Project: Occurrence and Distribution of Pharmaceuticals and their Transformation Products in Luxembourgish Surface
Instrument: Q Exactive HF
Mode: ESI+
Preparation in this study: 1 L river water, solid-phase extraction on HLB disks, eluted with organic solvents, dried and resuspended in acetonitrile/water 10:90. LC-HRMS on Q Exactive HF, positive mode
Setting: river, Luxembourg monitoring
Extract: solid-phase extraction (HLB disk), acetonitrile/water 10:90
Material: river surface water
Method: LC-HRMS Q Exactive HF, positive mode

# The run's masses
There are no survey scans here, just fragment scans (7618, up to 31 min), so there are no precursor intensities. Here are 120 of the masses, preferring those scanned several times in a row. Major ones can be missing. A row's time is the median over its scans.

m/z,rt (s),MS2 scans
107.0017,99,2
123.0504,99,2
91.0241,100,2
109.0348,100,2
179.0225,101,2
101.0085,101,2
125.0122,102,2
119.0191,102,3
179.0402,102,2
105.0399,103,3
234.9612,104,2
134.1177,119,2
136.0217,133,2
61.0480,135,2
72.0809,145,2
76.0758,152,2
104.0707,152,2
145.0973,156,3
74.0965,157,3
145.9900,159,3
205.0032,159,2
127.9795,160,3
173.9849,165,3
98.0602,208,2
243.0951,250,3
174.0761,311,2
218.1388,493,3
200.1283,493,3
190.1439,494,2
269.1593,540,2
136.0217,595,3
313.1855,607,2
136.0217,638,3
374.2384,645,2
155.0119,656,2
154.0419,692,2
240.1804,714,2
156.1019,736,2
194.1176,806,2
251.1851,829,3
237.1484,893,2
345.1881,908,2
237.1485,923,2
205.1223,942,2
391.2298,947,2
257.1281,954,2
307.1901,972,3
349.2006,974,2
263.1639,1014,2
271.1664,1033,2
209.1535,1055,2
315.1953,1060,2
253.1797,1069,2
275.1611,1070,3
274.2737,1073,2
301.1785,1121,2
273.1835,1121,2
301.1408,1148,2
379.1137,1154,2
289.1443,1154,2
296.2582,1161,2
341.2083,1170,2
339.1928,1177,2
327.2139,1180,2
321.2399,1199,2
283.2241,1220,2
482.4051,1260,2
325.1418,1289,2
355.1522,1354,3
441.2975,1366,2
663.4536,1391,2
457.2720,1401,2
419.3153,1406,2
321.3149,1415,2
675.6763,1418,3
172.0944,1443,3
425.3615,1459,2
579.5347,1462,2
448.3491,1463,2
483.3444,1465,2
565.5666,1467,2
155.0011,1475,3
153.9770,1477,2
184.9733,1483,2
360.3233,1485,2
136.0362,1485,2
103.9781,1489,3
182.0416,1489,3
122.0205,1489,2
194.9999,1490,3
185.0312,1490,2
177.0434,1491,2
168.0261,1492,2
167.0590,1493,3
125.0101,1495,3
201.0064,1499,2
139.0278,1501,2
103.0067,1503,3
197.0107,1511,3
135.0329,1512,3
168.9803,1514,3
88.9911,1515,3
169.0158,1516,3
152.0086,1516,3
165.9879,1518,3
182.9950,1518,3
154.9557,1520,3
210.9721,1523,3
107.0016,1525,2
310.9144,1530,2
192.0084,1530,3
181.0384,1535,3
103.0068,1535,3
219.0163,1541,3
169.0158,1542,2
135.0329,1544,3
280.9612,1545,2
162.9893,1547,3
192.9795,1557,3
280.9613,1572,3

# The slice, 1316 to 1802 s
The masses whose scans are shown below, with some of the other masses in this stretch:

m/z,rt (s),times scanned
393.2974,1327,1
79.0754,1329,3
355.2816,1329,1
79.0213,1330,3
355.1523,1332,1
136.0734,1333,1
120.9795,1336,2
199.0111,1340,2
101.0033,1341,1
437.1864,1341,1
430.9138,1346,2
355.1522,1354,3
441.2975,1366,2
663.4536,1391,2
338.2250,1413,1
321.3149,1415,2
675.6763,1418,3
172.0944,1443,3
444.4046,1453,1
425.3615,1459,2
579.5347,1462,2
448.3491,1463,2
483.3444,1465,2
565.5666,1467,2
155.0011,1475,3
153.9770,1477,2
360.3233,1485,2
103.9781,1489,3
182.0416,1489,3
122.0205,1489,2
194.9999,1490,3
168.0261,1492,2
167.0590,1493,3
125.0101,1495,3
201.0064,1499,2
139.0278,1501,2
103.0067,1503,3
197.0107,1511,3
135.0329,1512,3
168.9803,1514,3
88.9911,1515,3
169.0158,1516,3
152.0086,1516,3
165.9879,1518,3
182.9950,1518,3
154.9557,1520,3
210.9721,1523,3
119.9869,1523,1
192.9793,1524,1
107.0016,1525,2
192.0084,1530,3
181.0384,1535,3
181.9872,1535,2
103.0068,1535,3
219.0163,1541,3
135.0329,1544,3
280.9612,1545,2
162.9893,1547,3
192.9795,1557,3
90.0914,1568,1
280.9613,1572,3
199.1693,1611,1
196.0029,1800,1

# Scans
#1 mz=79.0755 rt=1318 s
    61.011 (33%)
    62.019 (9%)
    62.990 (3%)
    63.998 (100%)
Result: Tentative composition C3H11O2+. This ion alone may not settle the call.

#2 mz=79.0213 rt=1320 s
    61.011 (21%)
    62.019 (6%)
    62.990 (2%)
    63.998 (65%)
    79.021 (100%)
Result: [M+H]+ of C2H6OS: Dimethyl sulfoxide, C[S+](C)[O-].
Candidates for C2H6OS [M+H]+, with the chance of each:
- Dimethyl sulfoxide, C[S+](C)[O-] (0.90)
- something else (0.10)
Peak assignments:
- 61.011 = C2H5S+ loss of H2O
- 79.021 = precursor

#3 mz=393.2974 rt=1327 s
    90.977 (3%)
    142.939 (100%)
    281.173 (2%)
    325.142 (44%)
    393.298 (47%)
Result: Tentative composition C22H42NaO4+. Some main peaks are unassigned, so the spectrum may be mixed.

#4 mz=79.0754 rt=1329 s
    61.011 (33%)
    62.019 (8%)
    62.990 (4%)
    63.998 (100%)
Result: Tentative composition C3H11O2+. This ion alone may not settle the call.

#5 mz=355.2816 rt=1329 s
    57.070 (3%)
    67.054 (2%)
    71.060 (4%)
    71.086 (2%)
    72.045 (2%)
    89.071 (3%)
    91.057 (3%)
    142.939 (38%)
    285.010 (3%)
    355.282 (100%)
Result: Small ions: 89.071 C3H9N2O+, 72.045 C3H6NO+, 71.060 C3H7N2+, 57.070 C4H9+.

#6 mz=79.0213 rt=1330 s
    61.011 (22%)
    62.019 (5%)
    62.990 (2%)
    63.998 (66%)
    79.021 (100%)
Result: [M+H]+ of C2H6OS: Dimethyl sulfoxide, C[S+](C)[O-].
Candidates for C2H6OS [M+H]+, with the chance of each:
- Dimethyl sulfoxide, C[S+](C)[O-] (0.90)
- something else (0.10)
Peak assignments:
- 61.011 = C2H5S+ loss of H2O
- 79.021 = precursor

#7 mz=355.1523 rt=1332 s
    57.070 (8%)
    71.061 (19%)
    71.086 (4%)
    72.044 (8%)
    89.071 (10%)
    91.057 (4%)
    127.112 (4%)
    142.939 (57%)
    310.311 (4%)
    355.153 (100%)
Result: Small ions: 127.112 C8H15O+, 89.071 C3H9N2O+, 72.044 C3H6NO+, 71.086 C5H11+, 71.061 C3H7N2+, 57.070 C4H9+.

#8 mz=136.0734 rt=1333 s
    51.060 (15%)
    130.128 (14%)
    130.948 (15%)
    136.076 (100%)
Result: Tentative composition C6H11NNaO+.

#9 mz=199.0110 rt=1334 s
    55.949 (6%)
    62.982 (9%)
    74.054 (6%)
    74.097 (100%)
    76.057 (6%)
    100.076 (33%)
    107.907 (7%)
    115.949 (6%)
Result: Reads as inorganic or metal-containing ion. A better scan would help confirm this.

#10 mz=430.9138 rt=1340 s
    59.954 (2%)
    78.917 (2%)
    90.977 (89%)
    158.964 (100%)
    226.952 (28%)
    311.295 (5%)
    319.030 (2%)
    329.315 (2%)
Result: Reads as salt cluster ion.

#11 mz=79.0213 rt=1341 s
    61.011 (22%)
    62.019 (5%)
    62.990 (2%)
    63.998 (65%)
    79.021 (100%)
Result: [M+H]+ of C2H6OS: Dimethyl sulfoxide, C[S+](C)[O-].
Candidates for C2H6OS [M+H]+, with the chance of each:
- Dimethyl sulfoxide, C[S+](C)[O-] (0.90)
- something else (0.10)
Peak assignments:
- 61.011 = C2H5S+ loss of H2O
- 79.021 = precursor

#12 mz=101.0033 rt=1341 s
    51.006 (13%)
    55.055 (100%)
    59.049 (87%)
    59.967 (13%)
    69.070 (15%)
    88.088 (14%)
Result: Ion formula C2H6NaOS+; adduct and structure open. This ion alone may not settle the call.

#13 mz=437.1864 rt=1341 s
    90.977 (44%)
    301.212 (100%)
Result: Formula candidates: C18H34N2O6PS+ 0.09.

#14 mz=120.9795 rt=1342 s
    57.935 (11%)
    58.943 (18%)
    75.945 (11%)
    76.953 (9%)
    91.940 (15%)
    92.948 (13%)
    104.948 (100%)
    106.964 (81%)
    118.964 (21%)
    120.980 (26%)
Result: Reads as inorganic or metal-containing ion.

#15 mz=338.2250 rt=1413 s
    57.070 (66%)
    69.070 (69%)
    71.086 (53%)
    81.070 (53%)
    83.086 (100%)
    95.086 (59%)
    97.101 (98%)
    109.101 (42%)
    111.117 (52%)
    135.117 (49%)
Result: Small ions: 135.117 C10H15+, 111.117 C8H15+, 109.101 C8H13+, 97.101 C7H13+, 95.086 C7H11+, 83.086 C6H11+, 81.070 C6H9+, 71.086 C5H11+, 69.070 C5H9+, 57.070 C4H9+. Formula candidates: C19H33NO2P+ 0.37.

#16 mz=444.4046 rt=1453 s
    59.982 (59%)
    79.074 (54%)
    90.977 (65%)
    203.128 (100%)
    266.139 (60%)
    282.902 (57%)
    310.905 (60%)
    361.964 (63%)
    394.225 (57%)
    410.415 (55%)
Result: C26H54NO4+; most likely C26H50O4 as [M+NH4]+. No structure assigned.

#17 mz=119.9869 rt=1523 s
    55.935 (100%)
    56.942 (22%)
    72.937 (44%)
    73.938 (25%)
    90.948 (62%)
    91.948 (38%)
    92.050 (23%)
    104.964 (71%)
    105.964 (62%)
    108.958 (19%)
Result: Reads as inorganic or metal-containing ion.

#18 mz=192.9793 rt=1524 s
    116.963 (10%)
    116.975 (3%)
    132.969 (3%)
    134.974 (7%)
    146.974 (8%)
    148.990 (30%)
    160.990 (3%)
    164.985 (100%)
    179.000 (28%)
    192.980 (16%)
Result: Reads as iron adduct ion (FeC4H9O5+).

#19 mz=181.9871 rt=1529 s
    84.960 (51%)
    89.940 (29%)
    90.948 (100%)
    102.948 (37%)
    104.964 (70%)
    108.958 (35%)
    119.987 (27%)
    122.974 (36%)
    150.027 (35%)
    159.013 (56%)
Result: Reads as inorganic or metal-containing ion.

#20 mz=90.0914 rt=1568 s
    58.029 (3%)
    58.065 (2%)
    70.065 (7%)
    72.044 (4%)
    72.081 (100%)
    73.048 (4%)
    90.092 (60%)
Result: Likely Dimethylethanolamine, CN(C)CCO (C4H11NO, [M+H]+). Likely class: Organonitrogen compounds.
Candidates for C4H11NO [M+H]+, with the chance of each:
- Dimethylethanolamine, CN(C)CCO (0.77)
- something else (0.23)
Peak assignments:
- 72.081 = C4H10N+ loss of H2O
- 90.092 = precursor

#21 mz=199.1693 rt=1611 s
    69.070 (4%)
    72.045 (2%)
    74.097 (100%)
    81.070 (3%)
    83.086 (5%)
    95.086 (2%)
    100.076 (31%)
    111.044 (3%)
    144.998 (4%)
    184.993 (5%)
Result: C12H23O2+; most likely C12H22O2 as [M+H]+. No structure assigned. Some main peaks are unassigned, so the spectrum may be mixed.

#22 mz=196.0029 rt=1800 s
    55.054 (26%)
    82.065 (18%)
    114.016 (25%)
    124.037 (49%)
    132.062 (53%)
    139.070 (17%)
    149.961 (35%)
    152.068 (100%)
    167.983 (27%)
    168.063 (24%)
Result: Reads as iron adduct ion (FeC4H12O5+). A better scan would help confirm this.

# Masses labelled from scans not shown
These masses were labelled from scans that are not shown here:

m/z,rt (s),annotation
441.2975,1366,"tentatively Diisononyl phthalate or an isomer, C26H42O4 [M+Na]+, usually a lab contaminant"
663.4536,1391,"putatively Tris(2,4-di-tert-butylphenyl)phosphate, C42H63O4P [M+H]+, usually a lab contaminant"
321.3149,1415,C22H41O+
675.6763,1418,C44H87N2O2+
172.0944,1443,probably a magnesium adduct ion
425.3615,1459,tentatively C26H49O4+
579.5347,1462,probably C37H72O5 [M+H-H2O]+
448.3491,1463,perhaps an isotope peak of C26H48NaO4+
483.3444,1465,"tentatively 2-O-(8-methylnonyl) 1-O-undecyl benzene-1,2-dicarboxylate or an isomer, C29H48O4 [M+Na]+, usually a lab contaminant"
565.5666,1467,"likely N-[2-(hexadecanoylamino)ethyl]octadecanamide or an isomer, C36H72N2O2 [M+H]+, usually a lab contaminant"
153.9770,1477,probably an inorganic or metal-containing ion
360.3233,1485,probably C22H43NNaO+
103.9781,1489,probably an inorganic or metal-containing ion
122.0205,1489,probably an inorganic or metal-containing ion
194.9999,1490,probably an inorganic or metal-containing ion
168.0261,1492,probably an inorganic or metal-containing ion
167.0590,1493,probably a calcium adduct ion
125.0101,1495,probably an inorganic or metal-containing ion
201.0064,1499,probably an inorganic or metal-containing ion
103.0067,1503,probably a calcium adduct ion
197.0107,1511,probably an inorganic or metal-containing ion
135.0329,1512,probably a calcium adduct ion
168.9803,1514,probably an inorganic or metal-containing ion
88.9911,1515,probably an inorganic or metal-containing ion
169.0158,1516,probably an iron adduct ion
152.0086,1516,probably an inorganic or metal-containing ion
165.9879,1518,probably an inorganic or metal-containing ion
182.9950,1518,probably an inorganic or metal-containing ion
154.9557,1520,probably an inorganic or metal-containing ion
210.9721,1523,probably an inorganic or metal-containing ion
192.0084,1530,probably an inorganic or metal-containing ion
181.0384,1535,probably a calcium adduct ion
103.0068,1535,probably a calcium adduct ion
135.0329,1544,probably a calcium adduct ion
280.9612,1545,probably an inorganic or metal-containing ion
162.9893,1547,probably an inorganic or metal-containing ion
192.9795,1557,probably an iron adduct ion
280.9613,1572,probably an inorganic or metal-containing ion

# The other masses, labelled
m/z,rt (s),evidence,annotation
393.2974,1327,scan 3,tentatively C22H42NaO4+ (the spectrum may be mixed)
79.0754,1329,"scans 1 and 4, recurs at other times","tentatively C3H11O2+ (perhaps background, or a peak's tail)"
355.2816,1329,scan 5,not assigned
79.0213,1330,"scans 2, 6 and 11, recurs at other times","Dimethyl sulfoxide, C2H6OS [M+H]+, usually a lab contaminant (perhaps background, or a peak's tail)"
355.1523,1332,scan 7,not assigned
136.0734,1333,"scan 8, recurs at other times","tentatively C6H11NNaO+ (perhaps background, or a peak's tail)"
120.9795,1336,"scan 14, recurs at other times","probably an inorganic or metal-containing ion (perhaps background, or a peak's tail)"
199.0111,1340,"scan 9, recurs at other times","probably an inorganic or metal-containing ion (perhaps background, or a peak's tail)"
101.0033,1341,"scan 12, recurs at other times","probably C2H6NaOS+ (perhaps background, or a peak's tail)"
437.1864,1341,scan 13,not assigned
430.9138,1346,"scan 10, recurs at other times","probably a salt cluster ion (perhaps background, or a peak's tail)"
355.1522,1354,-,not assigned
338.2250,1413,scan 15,not assigned
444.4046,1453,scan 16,probably C26H50O4 [M+NH4]+
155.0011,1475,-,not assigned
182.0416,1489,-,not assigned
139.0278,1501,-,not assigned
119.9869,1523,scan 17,probably an inorganic or metal-containing ion
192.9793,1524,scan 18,probably an iron adduct ion
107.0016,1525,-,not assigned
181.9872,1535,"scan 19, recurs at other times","probably an inorganic or metal-containing ion (perhaps background, or a peak's tail)"
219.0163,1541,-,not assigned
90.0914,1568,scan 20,"likely Dimethylethanolamine, C4H11NO [M+H]+"
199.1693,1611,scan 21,probably C12H22O2 [M+H]+ (the spectrum may be mixed)
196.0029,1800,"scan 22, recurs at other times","probably an iron adduct ion (perhaps background, or a peak's tail)"